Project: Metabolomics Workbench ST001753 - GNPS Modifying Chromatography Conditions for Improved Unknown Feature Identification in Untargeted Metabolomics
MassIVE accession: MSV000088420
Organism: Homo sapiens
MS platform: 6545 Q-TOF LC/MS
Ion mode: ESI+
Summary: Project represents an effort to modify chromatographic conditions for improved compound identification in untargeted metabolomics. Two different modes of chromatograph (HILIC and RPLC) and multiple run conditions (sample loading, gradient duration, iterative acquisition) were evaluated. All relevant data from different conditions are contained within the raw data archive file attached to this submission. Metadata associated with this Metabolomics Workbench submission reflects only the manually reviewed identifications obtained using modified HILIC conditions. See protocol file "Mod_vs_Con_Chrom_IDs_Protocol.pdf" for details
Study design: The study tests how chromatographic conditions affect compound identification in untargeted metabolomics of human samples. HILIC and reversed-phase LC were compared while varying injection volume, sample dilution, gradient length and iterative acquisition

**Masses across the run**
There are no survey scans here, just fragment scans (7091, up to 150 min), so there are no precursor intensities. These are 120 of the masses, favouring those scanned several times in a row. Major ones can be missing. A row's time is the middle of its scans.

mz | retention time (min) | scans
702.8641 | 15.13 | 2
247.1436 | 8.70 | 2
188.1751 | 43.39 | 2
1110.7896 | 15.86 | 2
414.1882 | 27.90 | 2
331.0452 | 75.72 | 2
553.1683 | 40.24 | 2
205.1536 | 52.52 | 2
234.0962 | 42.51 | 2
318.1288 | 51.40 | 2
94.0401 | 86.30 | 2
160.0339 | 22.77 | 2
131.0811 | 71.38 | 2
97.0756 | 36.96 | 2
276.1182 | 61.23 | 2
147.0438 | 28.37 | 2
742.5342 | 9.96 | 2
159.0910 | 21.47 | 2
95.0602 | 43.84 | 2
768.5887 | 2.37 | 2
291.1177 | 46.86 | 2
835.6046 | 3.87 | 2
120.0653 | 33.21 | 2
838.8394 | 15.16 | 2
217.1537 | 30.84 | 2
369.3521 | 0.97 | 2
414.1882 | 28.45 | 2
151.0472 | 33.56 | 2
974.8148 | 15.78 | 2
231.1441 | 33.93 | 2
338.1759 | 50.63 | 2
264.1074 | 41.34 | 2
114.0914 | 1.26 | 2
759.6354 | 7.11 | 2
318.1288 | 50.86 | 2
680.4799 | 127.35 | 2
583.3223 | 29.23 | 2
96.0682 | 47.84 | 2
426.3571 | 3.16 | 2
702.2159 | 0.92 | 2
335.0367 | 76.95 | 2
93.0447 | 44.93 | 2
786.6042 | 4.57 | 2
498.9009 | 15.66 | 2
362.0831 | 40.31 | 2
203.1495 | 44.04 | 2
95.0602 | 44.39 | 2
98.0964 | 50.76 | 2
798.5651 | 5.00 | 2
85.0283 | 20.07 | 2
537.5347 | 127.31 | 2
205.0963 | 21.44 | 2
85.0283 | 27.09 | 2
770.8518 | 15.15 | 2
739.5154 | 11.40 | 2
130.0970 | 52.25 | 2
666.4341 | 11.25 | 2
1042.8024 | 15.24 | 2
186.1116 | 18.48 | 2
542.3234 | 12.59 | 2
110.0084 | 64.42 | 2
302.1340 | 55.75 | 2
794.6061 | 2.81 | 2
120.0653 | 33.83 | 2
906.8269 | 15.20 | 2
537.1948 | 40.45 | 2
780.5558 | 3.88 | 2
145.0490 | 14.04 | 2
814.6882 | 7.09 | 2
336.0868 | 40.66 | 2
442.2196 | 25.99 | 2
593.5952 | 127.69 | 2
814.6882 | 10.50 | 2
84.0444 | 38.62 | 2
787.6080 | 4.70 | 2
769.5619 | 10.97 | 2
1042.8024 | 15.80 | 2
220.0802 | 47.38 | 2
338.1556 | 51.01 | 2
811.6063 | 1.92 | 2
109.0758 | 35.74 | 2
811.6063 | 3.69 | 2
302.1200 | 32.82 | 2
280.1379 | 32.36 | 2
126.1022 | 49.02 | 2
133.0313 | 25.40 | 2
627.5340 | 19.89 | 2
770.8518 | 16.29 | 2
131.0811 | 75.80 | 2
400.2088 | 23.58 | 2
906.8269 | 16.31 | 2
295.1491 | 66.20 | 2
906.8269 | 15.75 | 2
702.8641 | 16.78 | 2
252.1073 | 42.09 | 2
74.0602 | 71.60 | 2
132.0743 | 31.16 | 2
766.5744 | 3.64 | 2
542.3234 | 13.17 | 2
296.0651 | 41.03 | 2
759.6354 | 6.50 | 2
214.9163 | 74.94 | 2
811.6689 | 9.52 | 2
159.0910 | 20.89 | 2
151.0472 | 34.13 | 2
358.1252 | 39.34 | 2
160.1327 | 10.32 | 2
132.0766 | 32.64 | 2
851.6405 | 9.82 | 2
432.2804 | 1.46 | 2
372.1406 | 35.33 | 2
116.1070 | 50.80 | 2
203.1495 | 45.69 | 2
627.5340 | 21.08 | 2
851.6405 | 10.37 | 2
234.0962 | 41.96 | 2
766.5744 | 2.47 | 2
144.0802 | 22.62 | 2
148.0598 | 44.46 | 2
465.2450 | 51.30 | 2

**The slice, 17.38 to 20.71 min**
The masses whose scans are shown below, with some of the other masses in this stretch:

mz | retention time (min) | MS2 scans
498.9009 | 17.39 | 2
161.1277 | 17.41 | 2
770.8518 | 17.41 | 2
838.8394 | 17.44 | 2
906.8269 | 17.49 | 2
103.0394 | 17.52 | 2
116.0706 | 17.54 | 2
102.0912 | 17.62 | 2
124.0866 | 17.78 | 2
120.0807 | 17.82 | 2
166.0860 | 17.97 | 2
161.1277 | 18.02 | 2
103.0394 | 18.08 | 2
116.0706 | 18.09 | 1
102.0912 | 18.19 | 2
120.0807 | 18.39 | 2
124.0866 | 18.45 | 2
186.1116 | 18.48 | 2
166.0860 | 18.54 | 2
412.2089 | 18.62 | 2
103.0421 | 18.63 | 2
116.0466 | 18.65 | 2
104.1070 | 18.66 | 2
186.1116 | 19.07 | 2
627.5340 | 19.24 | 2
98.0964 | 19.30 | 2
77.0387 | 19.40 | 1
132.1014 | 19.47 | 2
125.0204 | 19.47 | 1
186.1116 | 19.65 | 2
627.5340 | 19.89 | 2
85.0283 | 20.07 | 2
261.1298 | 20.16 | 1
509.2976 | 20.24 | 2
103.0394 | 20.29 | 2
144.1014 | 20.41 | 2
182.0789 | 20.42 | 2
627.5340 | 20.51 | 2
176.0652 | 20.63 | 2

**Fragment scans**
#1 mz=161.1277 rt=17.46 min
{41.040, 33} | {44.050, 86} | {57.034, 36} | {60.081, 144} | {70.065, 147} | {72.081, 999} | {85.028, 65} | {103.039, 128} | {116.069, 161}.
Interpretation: Composition C7H17N2O2+; not identified further. (p = 0.99).
Fragment ions:
- 44.050 = C2H6N+ (loss of C5H11NO2)
- 60.081 = C3H10N+ (loss of C4H7NO2)
- 70.065 = C4H8N+ (loss of C3H9NO2)
- 72.081 = C4H10N+ (loss of C3H7NO2)
- 85.028 = C4H5O2+
- 116.069 = C5H10NO2+ (loss of C2H7N)

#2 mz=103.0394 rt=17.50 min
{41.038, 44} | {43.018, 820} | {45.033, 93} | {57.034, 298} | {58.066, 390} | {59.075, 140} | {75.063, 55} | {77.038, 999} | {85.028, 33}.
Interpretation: Ion C4H7O3+, likely [M+H]+ of C4H6O3; structure open. Some main peaks are unassigned, so the spectrum may be mixed.

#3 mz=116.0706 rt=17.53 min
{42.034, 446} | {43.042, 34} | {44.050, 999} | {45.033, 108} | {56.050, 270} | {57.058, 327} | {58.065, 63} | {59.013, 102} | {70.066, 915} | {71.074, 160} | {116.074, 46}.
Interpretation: Composition C5H10NO2+; not identified further. (p = 1.00).
Fragment ions:
- 42.034 = C2H4N+ (loss of C3H6O2)
- 44.050 = C2H6N+ (loss of C3H4O2)
- 45.033 = C2H5O+ (loss of C3H5NO)
- 56.050 = C3H6N+ (loss of C2H4O2)
- 58.065 = C3H8N+ (loss of C2H2O2)
- 59.013 = C2H3O2+ (loss of C3H7N)
- 70.066 = C4H8N+ (loss of CH2O2)

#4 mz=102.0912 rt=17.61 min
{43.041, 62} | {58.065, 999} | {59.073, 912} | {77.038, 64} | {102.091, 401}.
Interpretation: Composition C5H12NO+; not identified further. May be an in-source fragment. (p = 0.99).
Fragment ions:
- 58.065 = C3H8N+ (loss of C2H4O)
- 102.091 = C5H12NO+ precursor

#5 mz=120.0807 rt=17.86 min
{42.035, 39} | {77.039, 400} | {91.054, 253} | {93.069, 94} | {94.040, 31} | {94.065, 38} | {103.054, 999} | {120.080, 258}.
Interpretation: Composition C8H10N+; not identified further. (p = 1.00).
Fragment ions:
- 77.039 = C6H5+ (loss of C2H5N)
- 91.054 = C7H7+ (loss of CH3N)
- 93.069 = C7H9+ (loss of HCN)
- 103.054 = C8H7+ (loss of NH3)
- 120.080 = C8H10N+ precursor

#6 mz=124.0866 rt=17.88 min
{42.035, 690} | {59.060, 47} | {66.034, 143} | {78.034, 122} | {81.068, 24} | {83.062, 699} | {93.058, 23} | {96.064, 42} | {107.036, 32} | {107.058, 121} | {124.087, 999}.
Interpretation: Best ion formula, uncertain: C6H10N3+. This spectrum alone may not be enough to confirm it. (p = 0.84).
Fragment ions:
- 42.035 = C2H4N+ (loss of C4H6N2)
- 59.060 = C2H7N2+ (loss of C4H3N)
- 66.034 = C4H4N+ (loss of C2H6N2)
- 78.034 = C5H4N+ (loss of CH6N2)
- 124.087 = C6H10N3+ precursor

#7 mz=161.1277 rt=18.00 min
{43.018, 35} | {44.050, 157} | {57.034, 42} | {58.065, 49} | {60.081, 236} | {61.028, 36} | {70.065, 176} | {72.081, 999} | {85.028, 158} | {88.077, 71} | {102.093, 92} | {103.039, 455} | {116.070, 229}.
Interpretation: Composition C7H17N2O2+; not identified further. (p = 0.99). Likely class: Carboxylic acids and derivatives.
Fragment ions:
- 44.050 = C2H6N+ (loss of C5H11NO2)
- 57.034 = C3H5O+ (loss of C4H12N2O)
- 58.065 = C3H8N+ (loss of C4H9NO2)
- 60.081 = C3H10N+ (loss of C4H7NO2)
- 70.065 = C4H8N+ (loss of C3H9NO2)
- 72.081 = C4H10N+ (loss of C3H7NO2)
- 85.028 = C4H5O2+
- 88.077 = C4H10NO+ (loss of C3H7NO)
- 102.093 = C5H12NO+ (loss of C2H5NO)
- 116.070 = C5H10NO2+ (loss of C2H7N)

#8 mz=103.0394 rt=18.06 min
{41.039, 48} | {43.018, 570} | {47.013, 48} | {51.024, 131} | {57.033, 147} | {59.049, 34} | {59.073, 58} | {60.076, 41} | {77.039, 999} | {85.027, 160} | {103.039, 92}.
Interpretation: Ion C4H7O3+, likely [M+H]+ of C4H6O3; structure open.

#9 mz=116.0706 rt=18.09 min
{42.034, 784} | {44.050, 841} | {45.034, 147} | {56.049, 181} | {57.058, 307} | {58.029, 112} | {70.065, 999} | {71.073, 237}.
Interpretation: Composition C5H10NO2+; not identified further. (p = 1.00).
Fragment ions:
- 42.034 = C2H4N+ (loss of C3H6O2)
- 44.050 = C2H6N+ (loss of C3H4O2)
- 45.034 = C2H5O+ (loss of C3H5NO)
- 56.049 = C3H6N+ (loss of C2H4O2)
- 58.029 = C2H4NO+ (loss of C3H6O)
- 70.065 = C4H8N+ (loss of CH2O2)

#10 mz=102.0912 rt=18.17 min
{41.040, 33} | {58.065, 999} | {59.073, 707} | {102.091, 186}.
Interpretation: Composition C5H12NO+; not identified further. (p = 0.97). Likely class: Organonitrogen compounds. May be an in-source fragment.
Fragment ions:
- 58.065 = C3H8N+ (loss of C2H4O)
- 102.091 = C5H12NO+ precursor

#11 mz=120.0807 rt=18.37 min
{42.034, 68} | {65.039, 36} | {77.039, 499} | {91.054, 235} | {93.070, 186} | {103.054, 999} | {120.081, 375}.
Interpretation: Composition C8H10N+; not identified further. (p = 1.00).
Fragment ions:
- 42.034 = C2H4N+ (loss of C6H6)
- 77.039 = C6H5+ (loss of C2H5N)
- 91.054 = C7H7+ (loss of CH3N)
- 93.070 = C7H9+ (loss of HCN)
- 103.054 = C8H7+ (loss of NH3)
- 120.081 = C8H10N+ precursor

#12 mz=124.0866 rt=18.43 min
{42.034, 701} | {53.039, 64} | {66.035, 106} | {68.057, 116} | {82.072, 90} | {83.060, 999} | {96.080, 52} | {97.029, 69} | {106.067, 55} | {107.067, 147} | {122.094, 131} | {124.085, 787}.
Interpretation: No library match. Ranked ion formulas (unconfirmed): C6H10N3+, score 0.68. If C6H10N3+: fragments: 83.060 C4H7N2+, 66.035 C4H4N+, 53.039 C4H5+, 42.034 C2H4N+.

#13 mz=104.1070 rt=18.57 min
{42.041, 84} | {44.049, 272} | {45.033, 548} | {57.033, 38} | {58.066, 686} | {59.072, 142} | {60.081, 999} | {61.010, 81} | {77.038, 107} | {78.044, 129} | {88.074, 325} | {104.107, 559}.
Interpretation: Composition C5H14NO+; not identified further. (p = 0.92).
Fragment ions:
- 44.049 = C2H6N+ (loss of C3H8O)
- 45.033 = C2H5O+ (loss of C3H9N)
- 58.066 = C3H8N+ (loss of C2H6O)
- 60.081 = C3H10N+ (loss of C2H4O)
- 104.107 = C5H14NO+ precursor

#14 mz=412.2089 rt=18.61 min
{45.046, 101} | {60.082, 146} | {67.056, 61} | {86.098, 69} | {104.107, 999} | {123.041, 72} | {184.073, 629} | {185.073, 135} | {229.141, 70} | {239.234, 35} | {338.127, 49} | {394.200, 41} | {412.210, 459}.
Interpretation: A weak lead: LPC 9:1;O, C17H34NO8P, [M+H]+. (p = 0.73).
Fragment ions:
- 60.082 = C3H10N+
- 104.107 = C5H14NO+
- 184.073 = C5H15NO4P+
- 394.200 = C17H33NO7P+ (loss of H2O)
- 412.210 = C17H35NO8P+ precursor

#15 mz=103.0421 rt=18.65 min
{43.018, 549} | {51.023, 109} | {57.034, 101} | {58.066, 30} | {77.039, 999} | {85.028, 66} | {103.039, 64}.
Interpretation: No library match. No formula scored well.

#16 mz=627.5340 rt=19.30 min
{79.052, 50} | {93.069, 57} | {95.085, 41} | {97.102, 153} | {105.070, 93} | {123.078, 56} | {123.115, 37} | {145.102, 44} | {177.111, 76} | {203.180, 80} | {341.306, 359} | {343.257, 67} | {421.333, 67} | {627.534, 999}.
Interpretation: Best ion formula, uncertain: C41H71O4+. (p = 0.61).
Fragment ions:
- 93.069 = C7H9+
- 95.085 = C7H11+
- 97.102 = C7H13+
- 105.070 = C8H9+
- 145.102 = C11H13+
- 203.180 = C15H23+
- 341.306 = C21H41O3+
- 421.333 = C26H45O4+
- 627.534 = C41H71O4+ precursor

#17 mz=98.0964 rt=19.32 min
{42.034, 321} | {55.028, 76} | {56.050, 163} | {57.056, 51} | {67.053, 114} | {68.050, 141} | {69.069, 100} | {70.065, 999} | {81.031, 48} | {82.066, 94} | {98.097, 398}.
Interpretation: Composition C6H12N+; not identified further. (p = 1.00).
Fragment ions:
- 42.034 = C2H4N+ (loss of C4H8)
- 56.050 = C3H6N+ (loss of C3H6)
- 67.053 = C5H7+ (loss of CH5N)
- 68.050 = C4H6N+ (loss of C2H6)
- 69.069 = C5H9+ (loss of CH3N)
- 70.065 = C4H8N+ (loss of C2H4)
- 82.066 = C5H8N+ (loss of CH4)
- 98.097 = C6H12N+ precursor
Possible structures (probability):
- 1-methylpiperidin-3-ol, CN1CCCC(O)C1 as [M+H-H2O]+: 0.10
- 1-methyl-1-azoniabicyclo[3.1.0]hexane, C[N+]12CCCC1C2 as [M]+: 0.05
- 1-ethyl-3,4-dihydro-2H-pyrrol-1-ium, CC[N+]1=CCCC1 as [M]+: 0.03
- not listed: 0.82

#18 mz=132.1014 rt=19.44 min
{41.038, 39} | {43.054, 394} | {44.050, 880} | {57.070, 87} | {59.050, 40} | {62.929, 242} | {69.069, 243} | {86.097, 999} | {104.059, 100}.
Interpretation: Ion C6H14NO2+, likely [M+H]+ of C6H13NO2; structure open. (p = 0.97).
Fragment ions:
- 43.054 = C3H7+ (loss of C3H7NO2)
- 44.050 = C2H6N+ (loss of C4H8O2)
- 57.070 = C4H9+ (loss of C2H5NO2)
- 59.050 = C3H7O+ (loss of C3H7NO)
- 69.069 = C5H9+ (loss of CH5NO2)
- 86.097 = C5H12N+ (loss of CH2O2)
Possible structures for C6H13NO2 [M+H]+ (probability):
- Leucine, CC(C)CC(N)C(=O)O: 0.31
- Isoleucine, CCC(C)C(N)C(=O)O: 0.13
- not listed: 0.56

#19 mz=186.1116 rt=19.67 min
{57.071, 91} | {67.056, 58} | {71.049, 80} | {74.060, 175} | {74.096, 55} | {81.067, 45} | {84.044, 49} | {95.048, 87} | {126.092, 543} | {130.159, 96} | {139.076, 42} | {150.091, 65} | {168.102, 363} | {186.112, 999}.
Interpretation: Composition C9H16NO3+; not identified further. (p = 0.92).
Fragment ions:
- 57.071 = C4H9+ (loss of C5H7NO3)
- 71.049 = C4H7O+ (loss of C5H9NO2)
- 74.060 = C3H8NO+ (loss of C6H8O2)
- 74.096 = C4H12N+ (loss of C5H4O3)
- 84.044 = C4H6NO+ (loss of C5H10O2)
- 95.048 = C6H7O+ (loss of C3H9NO2)
- 126.092 = C7H12NO+ (loss of C2H4O2)
- 139.076 = C8H11O2+ (loss of CH5NO)
- 150.091 = C9H12NO+ (loss of 2 H2O)
- 168.102 = C9H14NO2+ (loss of H2O)
- 186.112 = C9H16NO3+ precursor

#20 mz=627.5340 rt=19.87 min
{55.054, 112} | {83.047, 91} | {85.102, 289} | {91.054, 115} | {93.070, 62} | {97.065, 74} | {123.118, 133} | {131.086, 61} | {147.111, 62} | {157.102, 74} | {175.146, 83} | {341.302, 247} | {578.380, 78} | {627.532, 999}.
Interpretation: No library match. No formula scored well. Low-mass fragments fit 157.102 C12H13+, 131.086 C10H11+, 123.118 C9H15+, 93.070 C7H9+, 91.054 C7H7+, 85.102 C6H13+, 55.054 C4H7+. Commonly read as 91.054 (benzyl or tropylium), though other structures fit.

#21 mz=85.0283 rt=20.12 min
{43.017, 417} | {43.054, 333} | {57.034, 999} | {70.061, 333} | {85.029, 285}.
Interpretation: Ion C4H5O2+, likely [M+H]+ of C4H4O2; structure open. (p = 0.84).
Fragment ions:
- 43.017 = C2H3O+ (loss of C2H2O)
- 57.034 = C3H5O+ (loss of CO)
- 85.029 = C4H5O2+ precursor
Possible structures for C4H4O2 [M+H]+ (probability):
- 2(5H)-Furanone, O=C1C=CCO1: 0.36
- Penitricin D, C=C1C(=O)C1O: 0.05
- 3-methylcyclopropane-1,2-dione, CC1C(=O)C1=O: 0.04
- not listed: 0.55

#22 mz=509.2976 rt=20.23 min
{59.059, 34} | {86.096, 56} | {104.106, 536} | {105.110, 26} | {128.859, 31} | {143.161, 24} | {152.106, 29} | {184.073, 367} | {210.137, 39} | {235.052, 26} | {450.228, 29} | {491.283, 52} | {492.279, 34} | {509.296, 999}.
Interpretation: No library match. No formula scored well. Low-mass fragments fit 104.106 C5H14NO+, 86.096 C5H12N+, 59.059 C2H7N2+. Commonly read as 104.106 (choline), though other structures fit.

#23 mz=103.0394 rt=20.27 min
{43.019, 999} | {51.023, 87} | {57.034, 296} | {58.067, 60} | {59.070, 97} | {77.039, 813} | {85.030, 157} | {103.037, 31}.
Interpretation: Ion C4H7O3+, likely [M+H]+ of C4H6O3; structure open. (p = 0.99).
Fragment ions:
- 43.019 = C2H3O+ (loss of C2H4O2)
- 57.034 = C3H5O+ (loss of CH2O2)
- 85.030 = C4H5O2+ (loss of H2O)
Possible structures for C4H6O3 [M+H]+ (probability):
- Acetoacetic acid, CC(=O)CC(=O)O: 0.32
- not listed: 0.68

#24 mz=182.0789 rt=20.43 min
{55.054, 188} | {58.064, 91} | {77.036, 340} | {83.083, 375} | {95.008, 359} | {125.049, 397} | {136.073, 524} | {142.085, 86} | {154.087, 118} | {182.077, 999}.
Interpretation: Best ion formula, uncertain: C7H13NNaO3+.

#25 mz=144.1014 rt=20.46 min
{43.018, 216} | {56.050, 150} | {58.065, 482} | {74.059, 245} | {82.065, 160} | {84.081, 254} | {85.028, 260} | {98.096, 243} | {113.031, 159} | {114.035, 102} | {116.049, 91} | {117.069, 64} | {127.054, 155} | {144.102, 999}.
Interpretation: Composition C7H14NO2+; not identified further. (p = 0.98).
Fragment ions:
- 43.018 = C2H3O+ (loss of C5H11NO)
- 56.050 = C3H6N+ (loss of C4H8O2)
- 58.065 = C3H8N+ (loss of C4H6O2)
- 74.059 = C3H8NO+ (loss of C4H6O)
- 82.065 = C5H8N+ (loss of C2H6O2)
- 84.081 = C5H10N+ (loss of C2H4O2)
- 85.028 = C4H5O2+ (loss of C3H9N)
- 98.096 = C6H12N+ (loss of CH2O2)
- 144.102 = C7H14NO2+ precursor

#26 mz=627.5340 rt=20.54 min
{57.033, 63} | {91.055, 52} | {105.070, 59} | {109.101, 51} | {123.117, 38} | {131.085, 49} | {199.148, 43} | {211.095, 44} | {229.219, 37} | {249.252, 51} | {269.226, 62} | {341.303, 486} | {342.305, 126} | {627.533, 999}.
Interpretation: Best ion formula, uncertain: C41H71O4+. (p = 0.75). Likely class: Glycerolipids.
Fragment ions:
- 57.033 = C3H5O+
- 91.055 = C7H7+
- 105.070 = C8H9+
- 109.101 = C8H13+
- 123.117 = C9H15+
- 131.085 = C10H11+
- 199.148 = C15H19+
- 211.095 = C11H15O4+
- 269.226 = C20H29+
- 341.303 = C21H41O3+
- 627.533 = C41H71O4+ precursor

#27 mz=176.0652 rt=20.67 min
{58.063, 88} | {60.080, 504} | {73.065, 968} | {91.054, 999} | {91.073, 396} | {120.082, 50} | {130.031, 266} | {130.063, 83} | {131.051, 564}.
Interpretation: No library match. No formula scored well.

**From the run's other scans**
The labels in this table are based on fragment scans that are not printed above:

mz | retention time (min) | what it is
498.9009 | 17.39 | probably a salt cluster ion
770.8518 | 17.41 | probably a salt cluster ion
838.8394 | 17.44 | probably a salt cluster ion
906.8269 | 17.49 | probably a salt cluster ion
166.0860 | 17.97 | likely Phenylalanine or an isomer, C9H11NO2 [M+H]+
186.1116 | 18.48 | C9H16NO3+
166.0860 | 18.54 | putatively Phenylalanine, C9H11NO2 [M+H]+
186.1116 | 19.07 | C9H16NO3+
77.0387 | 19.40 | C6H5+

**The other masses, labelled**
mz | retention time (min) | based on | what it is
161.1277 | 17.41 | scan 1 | C7H17N2O2+
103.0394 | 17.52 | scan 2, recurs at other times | probably C4H6O3 [M+H]+ (the spectrum may be mixed) (perhaps background, or a peak's tail)
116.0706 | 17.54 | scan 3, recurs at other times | C5H10NO2+ (perhaps background, or a peak's tail)
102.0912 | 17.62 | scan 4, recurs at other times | C5H12NO+ (perhaps background, or a peak's tail)
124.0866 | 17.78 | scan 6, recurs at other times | tentatively C6H10N3+ (perhaps background, or a peak's tail)
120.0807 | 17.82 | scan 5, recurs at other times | C8H10N+ (perhaps background, or a peak's tail)
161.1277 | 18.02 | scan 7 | C7H17N2O2+
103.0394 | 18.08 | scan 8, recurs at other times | probably C4H6O3 [M+H]+ (perhaps background, or a peak's tail)
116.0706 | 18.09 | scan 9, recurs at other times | C5H10NO2+ (perhaps background, or a peak's tail)
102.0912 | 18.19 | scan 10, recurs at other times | C5H12NO+ (perhaps background, or a peak's tail)
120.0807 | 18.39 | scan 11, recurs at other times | C8H10N+ (perhaps background, or a peak's tail)
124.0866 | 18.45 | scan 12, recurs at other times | unknown (perhaps background, or a peak's tail)
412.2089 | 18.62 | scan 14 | tentatively LPC 9:1;O, C17H34NO8P [M+H]+
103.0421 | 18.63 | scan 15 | unknown
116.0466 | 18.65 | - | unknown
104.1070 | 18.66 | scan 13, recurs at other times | C5H14NO+ (perhaps background, or a peak's tail)
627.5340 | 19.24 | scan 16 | tentatively C41H71O4+
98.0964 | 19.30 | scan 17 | C6H12N+
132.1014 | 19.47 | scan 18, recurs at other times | probably C6H13NO2 [M+H]+ (perhaps background, or a peak's tail)
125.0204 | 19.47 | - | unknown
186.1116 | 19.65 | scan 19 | C9H16NO3+
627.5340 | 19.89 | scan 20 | unknown
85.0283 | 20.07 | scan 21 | probably C4H4O2 [M+H]+
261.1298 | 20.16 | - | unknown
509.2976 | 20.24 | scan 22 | unknown
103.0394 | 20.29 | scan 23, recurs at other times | probably C4H6O3 [M+H]+ (perhaps background, or a peak's tail)
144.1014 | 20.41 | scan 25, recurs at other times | C7H14NO2+ (perhaps background, or a peak's tail)
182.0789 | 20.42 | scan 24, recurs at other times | tentatively C7H13NNaO3+ (perhaps background, or a peak's tail)
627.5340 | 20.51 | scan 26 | tentatively C41H71O4+
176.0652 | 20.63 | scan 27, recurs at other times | unknown (perhaps background, or a peak's tail)